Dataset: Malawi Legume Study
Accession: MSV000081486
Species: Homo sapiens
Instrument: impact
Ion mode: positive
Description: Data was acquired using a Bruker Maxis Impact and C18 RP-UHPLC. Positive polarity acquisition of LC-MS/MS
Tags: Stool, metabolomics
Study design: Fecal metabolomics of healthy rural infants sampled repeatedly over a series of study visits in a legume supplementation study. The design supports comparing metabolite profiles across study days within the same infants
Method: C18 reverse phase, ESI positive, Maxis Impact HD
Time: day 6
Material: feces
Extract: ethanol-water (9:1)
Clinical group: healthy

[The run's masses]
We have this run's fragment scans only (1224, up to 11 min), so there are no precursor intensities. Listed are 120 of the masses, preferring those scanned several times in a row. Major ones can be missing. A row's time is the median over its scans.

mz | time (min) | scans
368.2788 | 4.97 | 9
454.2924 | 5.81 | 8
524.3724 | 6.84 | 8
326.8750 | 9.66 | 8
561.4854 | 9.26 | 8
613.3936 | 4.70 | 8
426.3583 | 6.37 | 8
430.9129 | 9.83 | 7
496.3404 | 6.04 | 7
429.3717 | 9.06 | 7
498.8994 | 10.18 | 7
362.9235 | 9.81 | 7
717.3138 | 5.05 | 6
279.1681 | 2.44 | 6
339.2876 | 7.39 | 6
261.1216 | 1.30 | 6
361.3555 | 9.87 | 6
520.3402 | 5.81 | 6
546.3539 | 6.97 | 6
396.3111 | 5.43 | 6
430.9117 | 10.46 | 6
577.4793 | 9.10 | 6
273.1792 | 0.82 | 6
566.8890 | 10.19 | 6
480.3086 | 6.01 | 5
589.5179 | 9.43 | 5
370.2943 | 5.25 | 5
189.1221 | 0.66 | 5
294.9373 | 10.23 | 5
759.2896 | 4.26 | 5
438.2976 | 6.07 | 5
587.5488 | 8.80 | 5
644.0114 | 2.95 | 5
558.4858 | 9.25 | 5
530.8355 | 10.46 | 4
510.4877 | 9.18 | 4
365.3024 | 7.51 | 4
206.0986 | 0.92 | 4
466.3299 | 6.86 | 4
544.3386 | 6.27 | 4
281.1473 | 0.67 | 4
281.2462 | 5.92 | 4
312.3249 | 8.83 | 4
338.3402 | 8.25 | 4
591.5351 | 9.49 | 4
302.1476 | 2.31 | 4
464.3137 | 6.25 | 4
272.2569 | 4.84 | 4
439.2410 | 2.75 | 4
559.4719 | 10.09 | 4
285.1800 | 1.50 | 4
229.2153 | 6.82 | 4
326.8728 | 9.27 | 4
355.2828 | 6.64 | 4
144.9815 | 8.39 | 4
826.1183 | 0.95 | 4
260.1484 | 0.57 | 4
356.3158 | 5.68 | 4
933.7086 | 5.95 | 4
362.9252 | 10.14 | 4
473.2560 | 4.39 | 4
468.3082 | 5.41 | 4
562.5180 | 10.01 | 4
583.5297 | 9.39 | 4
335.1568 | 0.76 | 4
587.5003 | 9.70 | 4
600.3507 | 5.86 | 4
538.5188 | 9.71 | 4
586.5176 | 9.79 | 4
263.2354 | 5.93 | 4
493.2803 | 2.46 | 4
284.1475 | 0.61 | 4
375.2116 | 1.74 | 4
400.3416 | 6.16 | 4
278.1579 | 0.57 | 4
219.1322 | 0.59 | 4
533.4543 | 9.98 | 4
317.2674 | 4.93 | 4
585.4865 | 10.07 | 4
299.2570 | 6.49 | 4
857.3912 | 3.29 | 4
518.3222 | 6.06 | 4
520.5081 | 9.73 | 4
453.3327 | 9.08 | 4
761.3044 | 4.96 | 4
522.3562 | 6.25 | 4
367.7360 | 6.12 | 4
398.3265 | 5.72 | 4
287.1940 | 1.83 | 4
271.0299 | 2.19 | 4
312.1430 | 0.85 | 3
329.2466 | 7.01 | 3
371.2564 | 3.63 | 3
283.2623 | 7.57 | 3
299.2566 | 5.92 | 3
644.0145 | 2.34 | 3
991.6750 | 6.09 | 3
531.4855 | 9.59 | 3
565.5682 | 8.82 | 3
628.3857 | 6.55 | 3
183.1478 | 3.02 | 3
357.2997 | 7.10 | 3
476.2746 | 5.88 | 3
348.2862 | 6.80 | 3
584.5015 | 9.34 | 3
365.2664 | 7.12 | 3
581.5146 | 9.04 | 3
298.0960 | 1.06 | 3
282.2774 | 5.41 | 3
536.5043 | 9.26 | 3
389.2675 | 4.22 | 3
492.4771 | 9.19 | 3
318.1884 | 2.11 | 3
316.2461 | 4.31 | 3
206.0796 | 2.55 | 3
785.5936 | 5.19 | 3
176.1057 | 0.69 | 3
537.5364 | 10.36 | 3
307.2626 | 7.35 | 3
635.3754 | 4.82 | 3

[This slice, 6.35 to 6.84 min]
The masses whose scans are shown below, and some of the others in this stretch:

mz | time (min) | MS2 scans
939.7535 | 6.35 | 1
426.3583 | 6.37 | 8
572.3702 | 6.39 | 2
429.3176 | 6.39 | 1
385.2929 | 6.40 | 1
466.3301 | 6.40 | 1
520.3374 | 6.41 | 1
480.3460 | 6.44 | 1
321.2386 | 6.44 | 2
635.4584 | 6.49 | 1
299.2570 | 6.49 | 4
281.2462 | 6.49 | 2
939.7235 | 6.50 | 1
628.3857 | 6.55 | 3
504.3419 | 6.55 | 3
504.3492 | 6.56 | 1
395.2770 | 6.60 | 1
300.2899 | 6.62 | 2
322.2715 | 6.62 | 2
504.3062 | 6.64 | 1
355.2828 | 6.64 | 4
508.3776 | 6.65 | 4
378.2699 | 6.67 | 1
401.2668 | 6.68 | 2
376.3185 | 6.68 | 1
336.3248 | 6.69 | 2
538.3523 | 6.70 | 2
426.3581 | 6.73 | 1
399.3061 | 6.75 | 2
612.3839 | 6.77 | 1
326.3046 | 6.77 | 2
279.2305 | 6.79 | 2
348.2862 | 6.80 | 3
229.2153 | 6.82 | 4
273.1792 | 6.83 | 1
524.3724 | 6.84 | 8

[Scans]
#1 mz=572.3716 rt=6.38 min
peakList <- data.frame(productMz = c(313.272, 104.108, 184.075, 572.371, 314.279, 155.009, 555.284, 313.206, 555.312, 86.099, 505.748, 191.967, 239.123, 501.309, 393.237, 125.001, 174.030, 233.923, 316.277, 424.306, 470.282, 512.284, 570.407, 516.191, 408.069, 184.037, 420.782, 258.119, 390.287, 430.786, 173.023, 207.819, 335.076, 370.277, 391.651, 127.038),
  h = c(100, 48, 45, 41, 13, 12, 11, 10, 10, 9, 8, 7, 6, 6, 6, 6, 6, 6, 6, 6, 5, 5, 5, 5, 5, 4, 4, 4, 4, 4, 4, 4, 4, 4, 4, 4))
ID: [M+H]+ of LPC 22:4, C30H54NO7P (rule-based lipid annotation).
Assigned peaks:
  m/z 104.108 C5H14NO+
  m/z 125.001 C2H6O4P+
  m/z 155.009 C3H8O5P+
  m/z 174.030 C6H9NO3P+
  m/z 191.967 C4H3NO6P+
  m/z 313.272 C19H37O3+
  m/z 393.237 C19H38O6P+
  m/z 470.282 C28H41NO3P+
  m/z 501.309 C30H46O4P+
  m/z 572.371 C30H55NO7P+ (precursor)

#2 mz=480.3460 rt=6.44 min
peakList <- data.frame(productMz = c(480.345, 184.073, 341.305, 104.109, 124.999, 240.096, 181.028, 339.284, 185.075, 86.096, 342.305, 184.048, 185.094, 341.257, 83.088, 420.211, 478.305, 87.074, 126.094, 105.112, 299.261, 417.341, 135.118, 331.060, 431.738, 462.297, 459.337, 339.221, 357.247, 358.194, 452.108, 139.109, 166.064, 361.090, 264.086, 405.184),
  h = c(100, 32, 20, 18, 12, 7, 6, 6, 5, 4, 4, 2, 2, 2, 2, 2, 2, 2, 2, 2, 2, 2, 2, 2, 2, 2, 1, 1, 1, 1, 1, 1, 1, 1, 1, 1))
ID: C24H51NO6P+; most likely C24H50NO6P as [M+H]+. No structure assigned. Confidence 0.91.
Assigned peaks:
  m/z 86.096 C5H12N+
  m/z 104.109 C5H14NO+
  m/z 124.999 C2H6O4P+
  m/z 135.118 C10H15+
  m/z 184.073 C5H15NO4P+
  m/z 240.096 C8H19NO5P+
  m/z 341.305 C21H41O3+
  m/z 480.345 C24H51NO6P+ (precursor)

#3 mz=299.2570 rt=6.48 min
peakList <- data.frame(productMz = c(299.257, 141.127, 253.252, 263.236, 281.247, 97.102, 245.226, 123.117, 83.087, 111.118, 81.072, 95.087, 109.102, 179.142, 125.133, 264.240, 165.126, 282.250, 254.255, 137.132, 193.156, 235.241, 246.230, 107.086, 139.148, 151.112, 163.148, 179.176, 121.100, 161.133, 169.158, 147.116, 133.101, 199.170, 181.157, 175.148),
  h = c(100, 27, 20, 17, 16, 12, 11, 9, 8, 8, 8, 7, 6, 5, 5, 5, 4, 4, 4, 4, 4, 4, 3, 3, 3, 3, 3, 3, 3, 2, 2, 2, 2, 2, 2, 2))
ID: The ion is C18H35O3+. Confidence 1.00.
Assigned peaks:
  m/z 95.087 C7H11+
  m/z 97.102 C7H13+
  m/z 107.086 C8H11+
  m/z 109.102 C8H13+
  m/z 111.118 C8H15+
  m/z 121.100 C9H13+
  m/z 123.117 C9H15+
  m/z 125.133 C9H17+
  m/z 133.101 C10H13+
  m/z 137.132 C10H17+
  m/z 139.148 C10H19+
  m/z 141.127 C9H17O+
  m/z 147.116 C11H15+
  m/z 151.112 C10H15O+
  m/z 161.133 C12H17+
  m/z 163.148 C12H19+
  m/z 169.158 C11H21O+
  m/z 181.157 C12H21O+
  m/z 199.170 C12H23O2+
  m/z 235.241 C17H31+ loss of CH2O2 + H2O
  m/z 245.226 C18H29+ loss of 3 H2O
  m/z 253.252 C17H33O+ loss of CH2O2
  m/z 263.236 C18H31O+ loss of 2 H2O
  m/z 281.247 C18H33O2+ loss of H2O
  m/z 299.257 C18H35O3+ (precursor)

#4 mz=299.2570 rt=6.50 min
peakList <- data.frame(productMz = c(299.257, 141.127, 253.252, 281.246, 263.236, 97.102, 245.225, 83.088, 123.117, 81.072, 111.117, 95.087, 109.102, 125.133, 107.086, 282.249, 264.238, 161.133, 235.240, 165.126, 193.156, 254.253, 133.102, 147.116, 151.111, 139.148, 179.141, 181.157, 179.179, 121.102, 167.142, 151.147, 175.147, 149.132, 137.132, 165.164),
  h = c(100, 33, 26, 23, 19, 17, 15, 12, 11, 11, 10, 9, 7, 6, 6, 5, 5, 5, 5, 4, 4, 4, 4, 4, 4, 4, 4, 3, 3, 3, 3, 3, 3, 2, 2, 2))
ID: The ion is C18H35O3+. Confidence 1.00. Class: Fatty Acyls.
Assigned peaks:
  m/z 95.087 C7H11+
  m/z 97.102 C7H13+
  m/z 107.086 C8H11+
  m/z 109.102 C8H13+
  m/z 111.117 C8H15+
  m/z 121.102 C9H13+
  m/z 123.117 C9H15+
  m/z 125.133 C9H17+
  m/z 133.102 C10H13+
  m/z 137.132 C10H17+
  m/z 139.148 C10H19+
  m/z 141.127 C9H17O+
  m/z 147.116 C11H15+
  m/z 149.132 C11H17+
  m/z 151.111 C10H15O+
  m/z 151.147 C11H19+
  m/z 161.133 C12H17+
  m/z 165.164 C12H21+
  m/z 167.142 C11H19O+
  m/z 179.179 C13H23+
  m/z 181.157 C12H21O+
  m/z 235.240 C17H31+ loss of CH2O2 + H2O
  m/z 245.225 C18H29+ loss of 3 H2O
  m/z 253.252 C17H33O+ loss of CH2O2
  m/z 263.236 C18H31O+ loss of 2 H2O
  m/z 281.246 C18H33O2+ loss of H2O
  m/z 299.257 C18H35O3+ (precursor)

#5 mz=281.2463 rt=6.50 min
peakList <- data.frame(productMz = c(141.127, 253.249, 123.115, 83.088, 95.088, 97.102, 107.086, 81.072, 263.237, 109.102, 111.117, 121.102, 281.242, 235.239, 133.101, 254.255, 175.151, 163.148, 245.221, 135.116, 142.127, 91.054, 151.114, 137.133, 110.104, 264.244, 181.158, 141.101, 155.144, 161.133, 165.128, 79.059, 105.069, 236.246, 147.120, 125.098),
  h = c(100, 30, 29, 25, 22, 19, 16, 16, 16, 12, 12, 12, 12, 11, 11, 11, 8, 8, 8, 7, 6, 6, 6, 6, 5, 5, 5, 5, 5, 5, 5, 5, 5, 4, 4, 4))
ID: The ion is C18H33O2+. Confidence 1.00.
Assigned peaks:
  m/z 91.054 C7H7+
  m/z 97.102 C7H13+
  m/z 105.069 C8H9+
  m/z 107.086 C8H11+
  m/z 109.102 C8H13+
  m/z 111.117 C8H15+
  m/z 121.102 C9H13+
  m/z 123.115 C9H15+
  m/z 133.101 C10H13+
  m/z 135.116 C10H15+
  m/z 137.133 C10H17+
  m/z 141.127 C9H17O+
  m/z 155.144 C10H19O+
  m/z 163.148 C12H19+
  m/z 165.128 C11H17O+
  m/z 181.158 C12H21O+
  m/z 235.239 C17H31+ loss of CH2O2
  m/z 253.249 C17H33O+ loss of CO
  m/z 263.237 C18H31O+ loss of H2O

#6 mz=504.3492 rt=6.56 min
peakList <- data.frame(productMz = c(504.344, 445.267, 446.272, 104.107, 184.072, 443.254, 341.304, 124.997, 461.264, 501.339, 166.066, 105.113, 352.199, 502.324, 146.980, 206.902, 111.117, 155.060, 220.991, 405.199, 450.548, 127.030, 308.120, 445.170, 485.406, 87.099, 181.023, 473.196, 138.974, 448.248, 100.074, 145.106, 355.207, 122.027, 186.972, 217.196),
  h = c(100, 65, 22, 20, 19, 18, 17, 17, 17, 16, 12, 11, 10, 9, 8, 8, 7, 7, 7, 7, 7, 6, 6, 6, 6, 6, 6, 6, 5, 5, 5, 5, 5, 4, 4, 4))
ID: Fragments with one fitting formula: 111.117 C8H15+, 105.113 C3H13N4+, 104.107 C5H14NO+. Possible markers: 104.107 (choline). No formula scored well. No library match.

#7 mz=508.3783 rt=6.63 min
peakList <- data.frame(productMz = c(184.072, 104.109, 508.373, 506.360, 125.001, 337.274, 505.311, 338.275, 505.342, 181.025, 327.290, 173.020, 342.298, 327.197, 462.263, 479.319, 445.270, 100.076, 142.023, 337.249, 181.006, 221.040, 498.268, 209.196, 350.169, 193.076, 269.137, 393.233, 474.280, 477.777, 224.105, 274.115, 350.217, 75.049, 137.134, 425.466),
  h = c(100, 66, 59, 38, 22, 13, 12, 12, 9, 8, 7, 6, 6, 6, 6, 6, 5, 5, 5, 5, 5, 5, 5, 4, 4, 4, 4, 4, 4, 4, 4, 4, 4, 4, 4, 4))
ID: C26H55NO6P+; most likely C26H54NO6P as [M+H]+. No structure assigned. Confidence 0.74.
Assigned peaks:
  m/z 100.076 C5H10NO+
  m/z 104.109 C5H14NO+
  m/z 125.001 C2H6O4P+
  m/z 173.020 C3H10O6P+
  m/z 181.025 C5H10O5P+
  m/z 184.072 C5H15NO4P+
  m/z 327.290 C20H39O3+
  m/z 337.249 C17H38O4P+
  m/z 342.298 C20H40NO3+
  m/z 508.373 C26H55NO6P+ (precursor)

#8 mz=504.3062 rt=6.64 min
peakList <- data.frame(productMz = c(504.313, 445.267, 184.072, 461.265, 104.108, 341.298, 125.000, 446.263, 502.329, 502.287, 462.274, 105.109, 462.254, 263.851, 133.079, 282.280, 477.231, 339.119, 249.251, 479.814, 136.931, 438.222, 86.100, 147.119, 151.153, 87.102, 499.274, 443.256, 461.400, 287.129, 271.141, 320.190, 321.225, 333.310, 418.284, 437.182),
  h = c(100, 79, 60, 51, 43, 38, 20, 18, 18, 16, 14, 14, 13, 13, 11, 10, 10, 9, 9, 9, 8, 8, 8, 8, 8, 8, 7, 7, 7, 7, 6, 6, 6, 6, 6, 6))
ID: LPC 17:3, C25H46NO7P, [M+H]+; lysophosphatidylcholine by its class-specific fragments.
Assigned peaks:
  m/z 104.108 C5H14NO+
  m/z 125.000 C2H6O4P+
  m/z 184.072 C5H15NO4P+
  m/z 282.280 C18H36NO+
  m/z 443.256 C23H40O6P+ loss of C2H7NO
  m/z 445.267 C23H42O6P+ loss of C2H5NO
  m/z 446.263 C22H41NO6P+ loss of C3H6O
  m/z 461.265 C23H42O7P+ loss of C2H5N
  m/z 504.313 C25H47NO7P+ (precursor)

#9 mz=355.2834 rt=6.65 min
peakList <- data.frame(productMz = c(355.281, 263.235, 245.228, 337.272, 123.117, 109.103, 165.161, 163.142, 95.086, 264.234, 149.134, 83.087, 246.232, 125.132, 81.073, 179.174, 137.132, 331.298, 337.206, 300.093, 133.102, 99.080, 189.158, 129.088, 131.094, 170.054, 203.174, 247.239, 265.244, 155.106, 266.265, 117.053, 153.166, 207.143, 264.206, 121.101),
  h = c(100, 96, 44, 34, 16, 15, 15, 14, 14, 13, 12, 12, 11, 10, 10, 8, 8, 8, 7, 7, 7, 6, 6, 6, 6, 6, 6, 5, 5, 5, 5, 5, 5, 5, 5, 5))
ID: Likely the lipid MG 18:2 (C21H38O4, [M+H]+). Confidence 0.76.
Assigned peaks:
  m/z 83.087 C6H11+
  m/z 95.086 C7H11+
  m/z 99.080 C6H11O+
  m/z 117.053 C5H9O3+
  m/z 121.101 C9H13+
  m/z 123.117 C9H15+
  m/z 125.132 C9H17+
  m/z 133.102 C10H13+
  m/z 137.132 C10H17+
  m/z 155.106 C9H15O2+
  m/z 245.228 C18H29+
  m/z 247.239 C18H31+
  m/z 263.235 C18H31O+ loss of C3H8O3
  m/z 337.272 C21H37O3+ loss of H2O
  m/z 355.281 C21H39O4+ (precursor)

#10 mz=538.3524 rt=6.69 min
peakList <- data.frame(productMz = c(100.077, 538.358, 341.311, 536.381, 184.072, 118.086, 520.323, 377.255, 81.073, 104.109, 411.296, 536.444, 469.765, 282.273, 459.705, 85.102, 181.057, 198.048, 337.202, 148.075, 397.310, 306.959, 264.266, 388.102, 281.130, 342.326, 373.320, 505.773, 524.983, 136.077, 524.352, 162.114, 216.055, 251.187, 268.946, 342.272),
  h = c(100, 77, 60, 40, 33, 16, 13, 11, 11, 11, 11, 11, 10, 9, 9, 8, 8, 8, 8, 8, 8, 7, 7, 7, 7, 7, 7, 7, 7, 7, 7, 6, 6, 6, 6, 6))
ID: Fragments with one fitting formula: 118.086 C5H12NO2+, 100.077 C5H10NO+, 85.102 C6H13+. No formula scored well. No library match.

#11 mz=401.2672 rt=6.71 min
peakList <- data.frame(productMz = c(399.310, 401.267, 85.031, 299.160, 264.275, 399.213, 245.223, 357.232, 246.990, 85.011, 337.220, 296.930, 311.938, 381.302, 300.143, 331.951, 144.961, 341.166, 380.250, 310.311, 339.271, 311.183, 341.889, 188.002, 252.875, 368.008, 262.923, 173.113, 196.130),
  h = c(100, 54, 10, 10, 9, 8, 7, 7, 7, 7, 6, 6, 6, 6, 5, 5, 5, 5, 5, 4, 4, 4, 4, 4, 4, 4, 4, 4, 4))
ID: Best ion formula, uncertain: C23H38NaO4+. Another ion of the same compound would help confirm this.

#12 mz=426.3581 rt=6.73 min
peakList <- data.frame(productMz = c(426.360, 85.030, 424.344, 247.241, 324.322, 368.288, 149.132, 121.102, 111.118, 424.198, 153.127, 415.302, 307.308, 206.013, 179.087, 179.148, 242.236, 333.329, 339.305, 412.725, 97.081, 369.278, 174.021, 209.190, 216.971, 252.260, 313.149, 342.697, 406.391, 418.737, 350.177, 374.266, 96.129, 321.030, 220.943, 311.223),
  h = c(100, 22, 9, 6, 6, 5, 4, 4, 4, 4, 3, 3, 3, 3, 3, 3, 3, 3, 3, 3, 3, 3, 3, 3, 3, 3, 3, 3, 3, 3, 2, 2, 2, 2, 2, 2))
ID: The ion is C25H48NO4+. This scan alone may not settle the call.

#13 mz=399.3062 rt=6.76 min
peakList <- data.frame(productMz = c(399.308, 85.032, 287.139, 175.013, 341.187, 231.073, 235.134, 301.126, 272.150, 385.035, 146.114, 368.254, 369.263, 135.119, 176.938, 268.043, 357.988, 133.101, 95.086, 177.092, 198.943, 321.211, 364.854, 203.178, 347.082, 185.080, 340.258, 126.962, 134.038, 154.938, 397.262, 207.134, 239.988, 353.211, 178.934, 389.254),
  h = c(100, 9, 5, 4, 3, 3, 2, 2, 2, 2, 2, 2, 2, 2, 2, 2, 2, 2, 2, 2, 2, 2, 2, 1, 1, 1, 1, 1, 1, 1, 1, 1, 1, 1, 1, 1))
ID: The ion is C21H44NaO5+. Another ion of the same compound would help confirm this.

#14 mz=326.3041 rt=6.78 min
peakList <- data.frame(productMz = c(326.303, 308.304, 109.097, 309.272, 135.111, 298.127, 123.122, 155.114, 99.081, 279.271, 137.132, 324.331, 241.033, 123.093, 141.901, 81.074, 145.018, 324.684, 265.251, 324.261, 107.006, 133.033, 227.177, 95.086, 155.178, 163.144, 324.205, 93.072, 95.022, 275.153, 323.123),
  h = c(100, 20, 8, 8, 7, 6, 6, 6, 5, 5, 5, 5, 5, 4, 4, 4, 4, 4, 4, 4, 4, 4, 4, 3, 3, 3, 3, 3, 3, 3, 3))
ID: Best ion formula, uncertain: C20H40NO2+.

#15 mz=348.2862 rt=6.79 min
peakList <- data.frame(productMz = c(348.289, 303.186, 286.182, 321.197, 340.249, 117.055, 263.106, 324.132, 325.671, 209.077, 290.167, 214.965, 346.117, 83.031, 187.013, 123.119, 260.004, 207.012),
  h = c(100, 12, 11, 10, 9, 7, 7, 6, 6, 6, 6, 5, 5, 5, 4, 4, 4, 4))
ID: Best ion formula, uncertain: C22H38NO2+. This scan alone may not settle the call.

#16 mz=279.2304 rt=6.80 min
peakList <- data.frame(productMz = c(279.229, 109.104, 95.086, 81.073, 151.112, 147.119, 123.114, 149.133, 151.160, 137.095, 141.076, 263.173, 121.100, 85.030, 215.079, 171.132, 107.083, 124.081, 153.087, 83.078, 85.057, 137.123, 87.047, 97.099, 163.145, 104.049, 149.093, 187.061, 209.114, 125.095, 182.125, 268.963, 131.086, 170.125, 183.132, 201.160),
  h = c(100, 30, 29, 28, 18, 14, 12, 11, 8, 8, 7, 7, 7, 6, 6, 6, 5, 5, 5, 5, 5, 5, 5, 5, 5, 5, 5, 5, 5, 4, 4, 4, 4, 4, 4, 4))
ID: The ion is C18H31O2+.

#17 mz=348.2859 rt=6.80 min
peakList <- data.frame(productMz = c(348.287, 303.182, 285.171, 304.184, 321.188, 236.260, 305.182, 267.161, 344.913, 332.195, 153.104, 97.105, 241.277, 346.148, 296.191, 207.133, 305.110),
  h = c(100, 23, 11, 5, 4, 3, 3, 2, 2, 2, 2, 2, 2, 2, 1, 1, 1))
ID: Best ion formula, uncertain: C22H38NO2+. This scan alone may not settle the call.

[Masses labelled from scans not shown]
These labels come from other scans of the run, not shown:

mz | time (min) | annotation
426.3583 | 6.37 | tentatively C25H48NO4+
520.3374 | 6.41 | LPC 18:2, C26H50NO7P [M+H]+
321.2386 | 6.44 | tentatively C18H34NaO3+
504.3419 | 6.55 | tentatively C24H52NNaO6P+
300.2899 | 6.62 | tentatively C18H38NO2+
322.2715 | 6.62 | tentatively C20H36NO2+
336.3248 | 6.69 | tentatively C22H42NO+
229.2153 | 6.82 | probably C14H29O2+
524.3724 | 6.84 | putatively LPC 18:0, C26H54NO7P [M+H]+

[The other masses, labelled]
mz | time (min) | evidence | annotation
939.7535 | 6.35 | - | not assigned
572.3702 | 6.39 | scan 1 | LPC 22:4, C30H54NO7P [M+H]+
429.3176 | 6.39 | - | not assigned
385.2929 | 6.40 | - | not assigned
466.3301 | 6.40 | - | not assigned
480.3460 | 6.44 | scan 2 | probably C24H50NO6P [M+H]+
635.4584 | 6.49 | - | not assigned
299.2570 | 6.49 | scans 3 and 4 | C18H35O3+
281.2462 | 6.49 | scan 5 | C18H33O2+
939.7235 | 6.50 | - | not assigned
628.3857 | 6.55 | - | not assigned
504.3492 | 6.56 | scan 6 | not assigned
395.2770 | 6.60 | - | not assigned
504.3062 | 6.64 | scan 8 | LPC 17:3, C25H46NO7P [M+H]+
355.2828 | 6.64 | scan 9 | likely MG 18:2, C21H38O4 [M+H]+
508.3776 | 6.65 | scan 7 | probably C26H54NO6P [M+H]+
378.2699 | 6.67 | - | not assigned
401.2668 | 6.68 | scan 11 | tentatively C23H38NaO4+
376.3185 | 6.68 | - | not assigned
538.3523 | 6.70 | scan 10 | not assigned
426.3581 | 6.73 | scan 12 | probably C25H48NO4+
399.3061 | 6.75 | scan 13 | probably C21H44NaO5+
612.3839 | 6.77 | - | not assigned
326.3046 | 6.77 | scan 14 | tentatively C20H40NO2+
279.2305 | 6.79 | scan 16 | probably C18H31O2+
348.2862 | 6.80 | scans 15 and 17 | tentatively C22H38NO2+
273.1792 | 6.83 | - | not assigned